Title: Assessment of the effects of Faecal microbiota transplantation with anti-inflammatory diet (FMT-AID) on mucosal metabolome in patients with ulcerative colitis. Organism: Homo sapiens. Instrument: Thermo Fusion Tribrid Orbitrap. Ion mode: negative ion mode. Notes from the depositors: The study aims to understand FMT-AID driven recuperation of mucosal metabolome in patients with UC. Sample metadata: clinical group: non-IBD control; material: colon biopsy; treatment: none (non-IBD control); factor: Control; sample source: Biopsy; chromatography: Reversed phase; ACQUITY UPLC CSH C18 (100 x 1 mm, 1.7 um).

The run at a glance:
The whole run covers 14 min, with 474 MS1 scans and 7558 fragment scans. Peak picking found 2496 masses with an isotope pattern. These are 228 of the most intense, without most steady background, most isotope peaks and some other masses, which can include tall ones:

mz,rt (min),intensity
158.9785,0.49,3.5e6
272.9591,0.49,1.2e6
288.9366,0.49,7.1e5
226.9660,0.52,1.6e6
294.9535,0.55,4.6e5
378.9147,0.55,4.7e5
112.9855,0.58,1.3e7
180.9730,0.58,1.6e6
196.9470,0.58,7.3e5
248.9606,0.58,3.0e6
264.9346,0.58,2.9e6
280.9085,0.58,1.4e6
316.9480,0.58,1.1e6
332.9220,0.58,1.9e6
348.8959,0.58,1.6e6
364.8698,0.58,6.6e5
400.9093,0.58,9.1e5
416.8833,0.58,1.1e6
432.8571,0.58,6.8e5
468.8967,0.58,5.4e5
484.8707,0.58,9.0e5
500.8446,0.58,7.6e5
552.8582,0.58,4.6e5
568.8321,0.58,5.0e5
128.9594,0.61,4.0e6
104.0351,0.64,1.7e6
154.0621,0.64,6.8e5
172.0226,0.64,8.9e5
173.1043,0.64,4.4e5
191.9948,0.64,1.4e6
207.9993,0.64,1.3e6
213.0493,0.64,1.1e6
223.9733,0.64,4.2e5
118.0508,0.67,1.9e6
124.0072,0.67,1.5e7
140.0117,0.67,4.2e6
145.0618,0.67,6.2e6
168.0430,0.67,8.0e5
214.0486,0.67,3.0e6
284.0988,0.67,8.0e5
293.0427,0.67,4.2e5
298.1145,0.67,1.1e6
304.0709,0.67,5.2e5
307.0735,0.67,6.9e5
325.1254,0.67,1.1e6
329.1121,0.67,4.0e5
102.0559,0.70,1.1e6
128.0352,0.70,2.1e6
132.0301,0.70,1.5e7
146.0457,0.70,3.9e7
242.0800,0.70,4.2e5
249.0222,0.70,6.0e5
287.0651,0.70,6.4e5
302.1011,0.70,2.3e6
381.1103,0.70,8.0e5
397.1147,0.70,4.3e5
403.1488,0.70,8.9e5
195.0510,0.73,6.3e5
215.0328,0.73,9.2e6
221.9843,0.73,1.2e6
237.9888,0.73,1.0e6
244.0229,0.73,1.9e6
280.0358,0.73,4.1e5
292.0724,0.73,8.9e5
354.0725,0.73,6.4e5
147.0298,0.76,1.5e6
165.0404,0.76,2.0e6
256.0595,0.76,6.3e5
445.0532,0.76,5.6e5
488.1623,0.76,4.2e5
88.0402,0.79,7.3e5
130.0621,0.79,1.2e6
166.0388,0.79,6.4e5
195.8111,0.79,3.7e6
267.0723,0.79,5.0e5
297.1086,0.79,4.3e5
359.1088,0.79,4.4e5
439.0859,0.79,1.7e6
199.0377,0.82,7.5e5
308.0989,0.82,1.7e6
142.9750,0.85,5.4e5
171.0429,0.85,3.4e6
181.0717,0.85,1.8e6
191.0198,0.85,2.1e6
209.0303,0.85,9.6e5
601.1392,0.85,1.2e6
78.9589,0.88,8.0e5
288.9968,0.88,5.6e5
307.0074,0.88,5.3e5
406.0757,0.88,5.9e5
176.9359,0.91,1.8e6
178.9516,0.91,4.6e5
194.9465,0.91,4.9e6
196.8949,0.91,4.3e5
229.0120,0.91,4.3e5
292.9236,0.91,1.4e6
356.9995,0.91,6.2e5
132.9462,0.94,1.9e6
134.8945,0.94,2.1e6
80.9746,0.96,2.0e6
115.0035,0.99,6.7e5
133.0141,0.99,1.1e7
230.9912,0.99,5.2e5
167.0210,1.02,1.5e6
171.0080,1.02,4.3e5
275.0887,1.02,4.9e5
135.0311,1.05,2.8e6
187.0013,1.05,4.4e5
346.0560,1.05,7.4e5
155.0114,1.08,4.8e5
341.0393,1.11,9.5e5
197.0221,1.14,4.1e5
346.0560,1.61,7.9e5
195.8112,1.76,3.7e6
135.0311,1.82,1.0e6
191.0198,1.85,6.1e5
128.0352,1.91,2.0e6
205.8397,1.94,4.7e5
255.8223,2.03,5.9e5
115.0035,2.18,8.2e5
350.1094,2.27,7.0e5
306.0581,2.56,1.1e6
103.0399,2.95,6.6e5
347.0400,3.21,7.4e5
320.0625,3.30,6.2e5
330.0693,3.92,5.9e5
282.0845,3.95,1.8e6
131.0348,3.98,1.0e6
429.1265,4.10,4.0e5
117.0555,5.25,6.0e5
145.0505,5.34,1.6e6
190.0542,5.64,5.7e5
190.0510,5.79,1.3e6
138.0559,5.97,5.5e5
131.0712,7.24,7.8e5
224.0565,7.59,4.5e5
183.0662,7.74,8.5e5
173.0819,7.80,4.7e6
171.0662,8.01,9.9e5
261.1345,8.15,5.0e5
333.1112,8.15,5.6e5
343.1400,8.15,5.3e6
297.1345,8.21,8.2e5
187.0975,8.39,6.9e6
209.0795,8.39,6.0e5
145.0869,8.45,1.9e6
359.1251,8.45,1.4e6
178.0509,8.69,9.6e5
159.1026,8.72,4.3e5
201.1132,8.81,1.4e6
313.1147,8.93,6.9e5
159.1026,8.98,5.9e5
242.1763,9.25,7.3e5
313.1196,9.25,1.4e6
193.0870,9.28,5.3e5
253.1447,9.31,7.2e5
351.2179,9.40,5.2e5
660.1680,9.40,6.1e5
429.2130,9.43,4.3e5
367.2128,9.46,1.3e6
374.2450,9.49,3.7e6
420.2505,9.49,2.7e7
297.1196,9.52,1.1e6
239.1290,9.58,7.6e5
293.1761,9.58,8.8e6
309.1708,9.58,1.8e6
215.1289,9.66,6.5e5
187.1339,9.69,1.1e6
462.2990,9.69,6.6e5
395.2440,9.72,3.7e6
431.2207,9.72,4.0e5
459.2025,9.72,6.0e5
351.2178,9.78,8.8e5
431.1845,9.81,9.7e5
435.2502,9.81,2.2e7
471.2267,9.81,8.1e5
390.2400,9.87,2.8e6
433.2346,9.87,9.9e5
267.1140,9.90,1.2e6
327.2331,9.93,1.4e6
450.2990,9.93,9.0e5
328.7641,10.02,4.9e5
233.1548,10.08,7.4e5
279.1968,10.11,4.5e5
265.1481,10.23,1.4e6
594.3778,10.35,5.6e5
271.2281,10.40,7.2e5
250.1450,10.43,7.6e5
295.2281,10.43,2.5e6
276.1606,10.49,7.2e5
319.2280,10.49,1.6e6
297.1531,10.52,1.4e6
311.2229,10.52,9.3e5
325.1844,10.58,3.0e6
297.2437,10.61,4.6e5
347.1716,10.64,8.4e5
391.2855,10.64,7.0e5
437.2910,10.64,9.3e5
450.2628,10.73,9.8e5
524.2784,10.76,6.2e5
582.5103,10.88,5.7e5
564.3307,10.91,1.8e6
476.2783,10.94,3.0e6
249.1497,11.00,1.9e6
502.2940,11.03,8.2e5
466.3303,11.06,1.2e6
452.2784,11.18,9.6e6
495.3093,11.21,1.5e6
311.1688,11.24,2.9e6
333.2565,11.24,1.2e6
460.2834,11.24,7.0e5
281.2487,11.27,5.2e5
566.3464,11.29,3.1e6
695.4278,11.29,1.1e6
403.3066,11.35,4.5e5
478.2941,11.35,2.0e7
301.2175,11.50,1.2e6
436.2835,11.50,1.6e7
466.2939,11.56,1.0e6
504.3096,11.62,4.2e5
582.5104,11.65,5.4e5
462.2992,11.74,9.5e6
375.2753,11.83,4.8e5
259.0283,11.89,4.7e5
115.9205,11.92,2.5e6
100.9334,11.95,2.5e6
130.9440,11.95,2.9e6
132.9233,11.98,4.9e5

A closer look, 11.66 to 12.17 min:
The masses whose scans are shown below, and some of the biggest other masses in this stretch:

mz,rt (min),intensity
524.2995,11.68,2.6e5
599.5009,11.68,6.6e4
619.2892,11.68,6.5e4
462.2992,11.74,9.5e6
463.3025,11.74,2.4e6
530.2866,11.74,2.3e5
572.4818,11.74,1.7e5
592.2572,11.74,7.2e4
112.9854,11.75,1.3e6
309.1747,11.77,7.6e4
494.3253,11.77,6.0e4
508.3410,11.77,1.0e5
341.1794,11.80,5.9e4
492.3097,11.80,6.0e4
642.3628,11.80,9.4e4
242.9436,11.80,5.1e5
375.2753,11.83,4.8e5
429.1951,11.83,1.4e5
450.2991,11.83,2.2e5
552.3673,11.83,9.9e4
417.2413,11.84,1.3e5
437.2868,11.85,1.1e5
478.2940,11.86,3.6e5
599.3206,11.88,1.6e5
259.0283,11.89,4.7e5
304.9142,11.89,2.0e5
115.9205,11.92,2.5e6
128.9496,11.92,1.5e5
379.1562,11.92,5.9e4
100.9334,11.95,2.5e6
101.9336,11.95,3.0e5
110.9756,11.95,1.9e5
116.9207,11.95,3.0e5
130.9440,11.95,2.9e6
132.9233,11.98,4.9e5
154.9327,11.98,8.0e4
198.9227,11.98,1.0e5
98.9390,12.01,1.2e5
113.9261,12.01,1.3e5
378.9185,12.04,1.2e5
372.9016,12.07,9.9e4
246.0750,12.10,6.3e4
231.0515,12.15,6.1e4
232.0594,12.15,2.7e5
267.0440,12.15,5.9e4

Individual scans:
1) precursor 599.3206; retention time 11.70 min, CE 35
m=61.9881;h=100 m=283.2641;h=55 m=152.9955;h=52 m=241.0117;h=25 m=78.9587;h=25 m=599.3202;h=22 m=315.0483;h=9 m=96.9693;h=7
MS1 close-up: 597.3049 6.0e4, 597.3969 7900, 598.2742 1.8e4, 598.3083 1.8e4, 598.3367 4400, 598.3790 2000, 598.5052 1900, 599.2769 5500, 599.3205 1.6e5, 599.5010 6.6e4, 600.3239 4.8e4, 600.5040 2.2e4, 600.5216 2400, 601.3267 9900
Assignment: [M-H]- of LPI 18:0, C27H53O12P (rule-based lipid annotation).
Peak assignments: 78.9587 O3P-; 96.9693 H2O4P-; 152.9955 C3H6O5P-; 241.0117 C6H10O8P-; 283.2641 C18H35O2-; 315.0483 C9H16O10P-; 599.3202 C27H52O12P- precursor

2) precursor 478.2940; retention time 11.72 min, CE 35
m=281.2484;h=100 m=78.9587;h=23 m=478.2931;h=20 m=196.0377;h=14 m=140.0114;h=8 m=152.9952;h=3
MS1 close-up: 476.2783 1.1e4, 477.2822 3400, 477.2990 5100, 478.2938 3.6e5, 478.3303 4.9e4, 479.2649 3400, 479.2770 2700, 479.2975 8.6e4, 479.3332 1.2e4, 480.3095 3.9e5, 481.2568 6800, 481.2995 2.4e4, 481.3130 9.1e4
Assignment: Fragments are those of a lysophosphatidylethanolamine. Mass fits LPE 18:1, C23H46NO7P, as [M-H]-.
Peak assignments: 78.9587 O3P-; 140.0114 C2H7NO4P-; 196.0377 C5H11NO5P-; 281.2484 C18H33O2-; 478.2931 C23H45NO7P- precursor

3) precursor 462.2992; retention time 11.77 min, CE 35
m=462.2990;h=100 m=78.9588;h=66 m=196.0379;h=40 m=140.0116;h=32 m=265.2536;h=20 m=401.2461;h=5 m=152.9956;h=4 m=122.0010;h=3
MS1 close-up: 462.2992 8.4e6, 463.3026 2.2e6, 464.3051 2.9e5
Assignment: The ion is C23H45NO6P-. Likely class: Glycerophospholipids.
Peak assignments: 78.9588 O3P-; 122.0010 C2H5NO3P-; 140.0116 C2H7NO4P-; 152.9956 C3H6O5P-; 196.0379 C5H11NO5P-; 265.2536 C18H33O-; 401.2461 C21H38O5P- (C2H7NO lost); 462.2990 C23H45NO6P- precursor

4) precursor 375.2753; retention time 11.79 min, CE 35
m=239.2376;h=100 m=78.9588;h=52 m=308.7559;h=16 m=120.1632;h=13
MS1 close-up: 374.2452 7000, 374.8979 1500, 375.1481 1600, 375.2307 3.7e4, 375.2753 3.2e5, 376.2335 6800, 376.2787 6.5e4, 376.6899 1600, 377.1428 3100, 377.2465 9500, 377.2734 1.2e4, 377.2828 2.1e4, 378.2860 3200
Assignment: The ion is C20H39O6-.
Peak assignments: 239.2376 C16H31O-

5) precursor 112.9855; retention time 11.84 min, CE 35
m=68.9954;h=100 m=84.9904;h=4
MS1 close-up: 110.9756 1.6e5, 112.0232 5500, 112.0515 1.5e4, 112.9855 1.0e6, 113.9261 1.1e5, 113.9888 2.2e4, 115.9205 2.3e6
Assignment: [M-H]- of C2HF3O2, probably Trifluoroacetic acid, O=C(O)C(F)(F)F. Likely class: Carboxylic acids and derivatives.
Peak assignments: 68.9954 CF3- (CO2 lost)
Candidates for C2HF3O2 [M-H]-, with the chance of each: Trifluoroacetic acid, O=C(O)C(F)(F)F: 0.81; something else: 0.19

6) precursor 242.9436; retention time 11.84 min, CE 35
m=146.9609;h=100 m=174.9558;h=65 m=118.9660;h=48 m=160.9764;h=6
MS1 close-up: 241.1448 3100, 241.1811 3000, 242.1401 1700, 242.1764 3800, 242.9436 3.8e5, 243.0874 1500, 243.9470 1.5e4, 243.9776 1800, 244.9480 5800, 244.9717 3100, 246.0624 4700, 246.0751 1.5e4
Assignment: Likely inorganic or metal-containing ion.

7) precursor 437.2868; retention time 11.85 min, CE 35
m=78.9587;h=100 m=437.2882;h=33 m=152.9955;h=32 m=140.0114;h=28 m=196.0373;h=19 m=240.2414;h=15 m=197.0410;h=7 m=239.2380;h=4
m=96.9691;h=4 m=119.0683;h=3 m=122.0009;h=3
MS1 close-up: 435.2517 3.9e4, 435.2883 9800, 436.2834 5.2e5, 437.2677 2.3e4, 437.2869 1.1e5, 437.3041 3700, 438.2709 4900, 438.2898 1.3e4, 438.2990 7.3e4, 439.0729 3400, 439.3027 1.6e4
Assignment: The ion is C21H43NO6P-. Likely class: Glycerophospholipids. What was isolated is the M+1 isotope of that ion.

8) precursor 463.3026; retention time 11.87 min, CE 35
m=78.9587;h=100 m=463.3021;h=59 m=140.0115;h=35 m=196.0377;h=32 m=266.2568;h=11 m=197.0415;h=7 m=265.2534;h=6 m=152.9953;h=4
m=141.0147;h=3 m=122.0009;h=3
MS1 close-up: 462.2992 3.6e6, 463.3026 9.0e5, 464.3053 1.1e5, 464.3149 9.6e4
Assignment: Likely the lipid LPE O-18:2 (C23H46NO6P, [M-H]-). What was isolated is the M+1 isotope of that ion.

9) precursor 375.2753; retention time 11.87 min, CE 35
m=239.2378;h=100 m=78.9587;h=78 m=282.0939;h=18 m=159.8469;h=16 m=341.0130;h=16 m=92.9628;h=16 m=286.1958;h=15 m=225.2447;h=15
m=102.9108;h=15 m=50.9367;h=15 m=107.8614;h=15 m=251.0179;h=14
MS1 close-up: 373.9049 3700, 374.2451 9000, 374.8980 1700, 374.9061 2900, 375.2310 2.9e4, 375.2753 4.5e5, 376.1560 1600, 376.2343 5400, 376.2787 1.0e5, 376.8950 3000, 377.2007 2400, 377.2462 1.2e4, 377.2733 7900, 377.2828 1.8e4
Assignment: The ion is C20H39O6-. Much of the strong signal is not assigned to this ion.

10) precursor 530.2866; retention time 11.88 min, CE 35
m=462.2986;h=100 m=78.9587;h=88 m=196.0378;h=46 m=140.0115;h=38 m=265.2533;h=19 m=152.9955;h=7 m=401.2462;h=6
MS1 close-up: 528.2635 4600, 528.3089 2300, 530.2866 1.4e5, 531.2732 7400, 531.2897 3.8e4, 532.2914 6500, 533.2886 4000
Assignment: Likely the lipid LPE O-18:2 (C23H46NO6P, [M-H+HCOONa]-). This ion alone may not settle the call.
Peak assignments: 78.9587 O3P-; 265.2533 C18H33O-; 401.2462 C21H38O5P-; 462.2986 C23H45NO6P- (CHNaO2 lost)

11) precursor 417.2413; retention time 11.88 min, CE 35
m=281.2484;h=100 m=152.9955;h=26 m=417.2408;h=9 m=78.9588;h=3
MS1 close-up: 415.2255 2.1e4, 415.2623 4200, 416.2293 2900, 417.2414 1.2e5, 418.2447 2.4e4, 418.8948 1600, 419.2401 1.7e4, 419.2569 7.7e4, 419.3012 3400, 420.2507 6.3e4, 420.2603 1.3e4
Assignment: Tentatively CPA(18:1(9Z)/0:0), CCCCCCCCC=CCCCCCCCC(=O)OCC1COP(=O)(O)O1 or a related isomer (C21H39O6P, [M-H]-). Likely class: Glycerophospholipids.
Peak assignments: 152.9955 C3H6O5P-; 281.2484 C18H33O2-; 417.2408 C21H38O6P- precursor

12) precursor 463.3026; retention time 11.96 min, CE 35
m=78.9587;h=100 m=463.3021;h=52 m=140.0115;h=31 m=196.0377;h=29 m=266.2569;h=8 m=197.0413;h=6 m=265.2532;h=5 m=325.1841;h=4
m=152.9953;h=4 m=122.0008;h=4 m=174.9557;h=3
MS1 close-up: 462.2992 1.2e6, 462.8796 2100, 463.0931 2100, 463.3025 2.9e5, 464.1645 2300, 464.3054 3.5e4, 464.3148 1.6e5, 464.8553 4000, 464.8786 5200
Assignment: Likely the lipid LPE O-18:2 (C23H46NO6P, [M-H]-). What was isolated is the M+1 isotope of that ion.

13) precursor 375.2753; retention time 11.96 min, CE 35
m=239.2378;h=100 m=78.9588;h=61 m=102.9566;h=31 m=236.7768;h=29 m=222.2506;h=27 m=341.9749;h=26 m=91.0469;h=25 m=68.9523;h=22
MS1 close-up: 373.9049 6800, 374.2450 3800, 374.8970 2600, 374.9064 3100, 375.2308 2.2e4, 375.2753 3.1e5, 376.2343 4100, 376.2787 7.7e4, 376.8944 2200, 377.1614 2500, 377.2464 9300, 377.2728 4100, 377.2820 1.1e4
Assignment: Ion formula probably C20H39O6-. Much of the strong signal is not assigned to this ion.

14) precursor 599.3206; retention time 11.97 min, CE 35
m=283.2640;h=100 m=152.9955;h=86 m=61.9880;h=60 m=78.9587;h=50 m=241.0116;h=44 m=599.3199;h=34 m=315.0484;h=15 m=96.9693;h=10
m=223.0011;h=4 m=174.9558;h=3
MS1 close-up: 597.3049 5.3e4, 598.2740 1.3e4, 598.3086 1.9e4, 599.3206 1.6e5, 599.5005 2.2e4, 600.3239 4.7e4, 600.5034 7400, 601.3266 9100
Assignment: LPI 18:0, C27H53O12P, [M-H]-; lysophosphatidylinositol by its class-specific fragments.
Peak assignments: 78.9587 O3P-; 96.9693 H2O4P-; 152.9955 C3H6O5P-; 241.0116 C6H10O8P-; 283.2640 C18H35O2-; 315.0484 C9H16O10P-; 599.3199 C27H52O12P- precursor

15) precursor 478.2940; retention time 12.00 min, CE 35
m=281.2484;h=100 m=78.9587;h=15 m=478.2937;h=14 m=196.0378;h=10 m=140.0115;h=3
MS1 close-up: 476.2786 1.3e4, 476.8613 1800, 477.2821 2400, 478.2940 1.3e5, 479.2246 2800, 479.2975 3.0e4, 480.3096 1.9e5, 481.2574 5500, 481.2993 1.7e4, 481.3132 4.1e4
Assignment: lysophosphatidylethanolamine; LPE 18:1; C23H46NO7P; [M-H]-. The chain is known only by its carbons and double bonds.
Peak assignments: 78.9587 O3P-; 196.0378 C5H11NO5P-; 281.2484 C18H33O2-; 478.2937 C23H45NO7P- precursor

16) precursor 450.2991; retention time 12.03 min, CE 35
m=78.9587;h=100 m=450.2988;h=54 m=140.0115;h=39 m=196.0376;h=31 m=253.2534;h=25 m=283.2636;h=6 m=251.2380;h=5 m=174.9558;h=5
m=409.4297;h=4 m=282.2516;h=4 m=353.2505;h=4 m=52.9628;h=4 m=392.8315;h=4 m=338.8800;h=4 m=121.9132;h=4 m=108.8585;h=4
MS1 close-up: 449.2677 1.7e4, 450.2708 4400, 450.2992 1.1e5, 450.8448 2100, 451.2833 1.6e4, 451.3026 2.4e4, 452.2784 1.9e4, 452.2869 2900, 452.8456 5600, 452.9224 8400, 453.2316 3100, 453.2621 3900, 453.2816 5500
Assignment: The ion is C22H45NO6P-. Likely class: Glycerophospholipids.
Peak assignments: 78.9587 O3P-; 140.0115 C2H7NO4P-; 196.0376 C5H11NO5P-; 251.2380 C17H31O-; 253.2534 C17H33O-; 283.2636 C18H35O2-; 450.2988 C22H45NO6P- precursor

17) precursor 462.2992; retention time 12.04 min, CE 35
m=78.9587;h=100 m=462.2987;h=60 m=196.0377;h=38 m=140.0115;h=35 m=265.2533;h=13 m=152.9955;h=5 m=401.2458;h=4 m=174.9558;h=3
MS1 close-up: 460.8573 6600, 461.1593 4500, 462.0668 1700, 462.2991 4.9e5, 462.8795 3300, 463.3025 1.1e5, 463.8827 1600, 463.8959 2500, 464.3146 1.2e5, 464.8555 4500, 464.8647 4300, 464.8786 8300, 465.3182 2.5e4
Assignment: Appears at about the same time as scan 10, and together they fit one molecule, C23H46NO6P, as [M-H+HCOONa]- there and [M-H]- here. That would make the ion C23H45NO6P-.
Peak assignments: 78.9587 O3P-; 140.0115 C2H7NO4P-; 152.9955 C3H6O5P-; 196.0377 C5H11NO5P-; 265.2533 C18H33O-; 462.2987 C23H45NO6P- precursor

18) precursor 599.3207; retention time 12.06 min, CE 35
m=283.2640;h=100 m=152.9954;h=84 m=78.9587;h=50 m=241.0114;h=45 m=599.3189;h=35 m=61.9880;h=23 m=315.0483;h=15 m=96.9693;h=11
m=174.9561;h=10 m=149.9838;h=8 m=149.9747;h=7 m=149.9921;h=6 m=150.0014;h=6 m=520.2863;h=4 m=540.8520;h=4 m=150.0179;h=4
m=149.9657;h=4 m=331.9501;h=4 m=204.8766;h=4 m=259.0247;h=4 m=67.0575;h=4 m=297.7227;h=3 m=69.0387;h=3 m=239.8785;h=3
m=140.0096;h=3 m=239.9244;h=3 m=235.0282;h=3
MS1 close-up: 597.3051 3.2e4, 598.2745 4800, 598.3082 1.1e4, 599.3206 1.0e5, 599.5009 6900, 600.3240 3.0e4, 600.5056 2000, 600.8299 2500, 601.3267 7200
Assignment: Level 3: LPI 18:0 | C27H53O12P | [M-H]-.
Peak assignments: 78.9587 O3P-; 96.9693 H2O4P-; 152.9954 C3H6O5P-; 241.0114 C6H10O8P-; 283.2640 C18H35O2-; 315.0483 C9H16O10P-; 599.3189 C27H52O12P- precursor

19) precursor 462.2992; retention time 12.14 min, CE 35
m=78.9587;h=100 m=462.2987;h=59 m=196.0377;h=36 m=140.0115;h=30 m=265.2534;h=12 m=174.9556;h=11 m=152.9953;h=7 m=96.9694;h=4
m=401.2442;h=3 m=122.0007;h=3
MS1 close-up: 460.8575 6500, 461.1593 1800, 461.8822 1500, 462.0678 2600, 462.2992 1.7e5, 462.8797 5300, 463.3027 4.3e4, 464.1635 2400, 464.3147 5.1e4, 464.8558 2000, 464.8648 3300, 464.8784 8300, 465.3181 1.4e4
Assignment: This mass peaks at the same time as that of scan 10, and together they fit one molecule, C23H46NO6P, as [M-H+HCOONa]- there and [M-H]- here. The ion is then C23H45NO6P-.
Peak assignments: 78.9587 O3P-; 140.0115 C2H7NO4P-; 152.9953 C3H6O5P-; 196.0377 C5H11NO5P-; 265.2534 C18H33O-; 462.2987 C23H45NO6P- precursor

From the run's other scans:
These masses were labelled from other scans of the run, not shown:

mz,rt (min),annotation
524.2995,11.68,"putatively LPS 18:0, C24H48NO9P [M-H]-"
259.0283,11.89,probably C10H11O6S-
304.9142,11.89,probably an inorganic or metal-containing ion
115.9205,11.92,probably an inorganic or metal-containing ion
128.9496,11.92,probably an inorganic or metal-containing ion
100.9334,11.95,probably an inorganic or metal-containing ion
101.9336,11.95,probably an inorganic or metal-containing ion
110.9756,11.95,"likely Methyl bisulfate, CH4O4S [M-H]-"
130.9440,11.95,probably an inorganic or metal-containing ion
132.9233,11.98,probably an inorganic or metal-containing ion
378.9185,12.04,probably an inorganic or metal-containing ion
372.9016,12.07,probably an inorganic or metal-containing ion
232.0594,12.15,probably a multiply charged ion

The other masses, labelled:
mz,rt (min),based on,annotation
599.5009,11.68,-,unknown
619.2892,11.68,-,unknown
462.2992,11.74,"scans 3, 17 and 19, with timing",probably [M-H]- of the molecule that gives 530.2866 (likely LPE O-18:2)
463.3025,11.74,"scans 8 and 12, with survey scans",probably an isotope peak of 462.2992
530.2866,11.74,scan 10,"likely LPE O-18:2, C23H46NO6P [M-H+HCOONa]-"
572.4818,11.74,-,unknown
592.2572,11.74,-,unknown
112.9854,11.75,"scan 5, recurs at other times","likely Trifluoroacetic acid, C2HF3O2 [M-H]-, usually a lab contaminant (perhaps background, or a peak's tail)"
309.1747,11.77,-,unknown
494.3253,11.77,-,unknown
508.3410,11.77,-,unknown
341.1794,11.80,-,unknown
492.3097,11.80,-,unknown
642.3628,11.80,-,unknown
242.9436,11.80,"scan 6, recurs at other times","probably an inorganic or metal-containing ion (perhaps background, or a peak's tail)"
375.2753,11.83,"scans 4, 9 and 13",C20H39O6-
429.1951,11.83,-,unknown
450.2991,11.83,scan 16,C22H45NO6P-
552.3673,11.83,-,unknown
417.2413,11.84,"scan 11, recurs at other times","tentatively CPA(18:1(9Z)/0:0) or an isomer, C21H39O6P [M-H]- (perhaps background, or a peak's tail)"
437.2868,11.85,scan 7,perhaps an isotope peak of C21H43NO6P-
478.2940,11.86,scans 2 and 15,"LPE 18:1, C23H46NO7P [M-H]-"
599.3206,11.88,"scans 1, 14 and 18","LPI 18:0, C27H53O12P [M-H]-"
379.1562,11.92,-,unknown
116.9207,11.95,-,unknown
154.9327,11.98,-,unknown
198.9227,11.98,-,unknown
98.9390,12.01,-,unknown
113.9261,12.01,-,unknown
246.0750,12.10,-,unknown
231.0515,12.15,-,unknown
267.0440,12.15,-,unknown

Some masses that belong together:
- At 11.74 min, 2 masses probably come from one molecule, likely LPE O-18:2 (C23H46NO6P): 530.2866 [M-H+HCOONa]- and 462.2992 [M-H]-.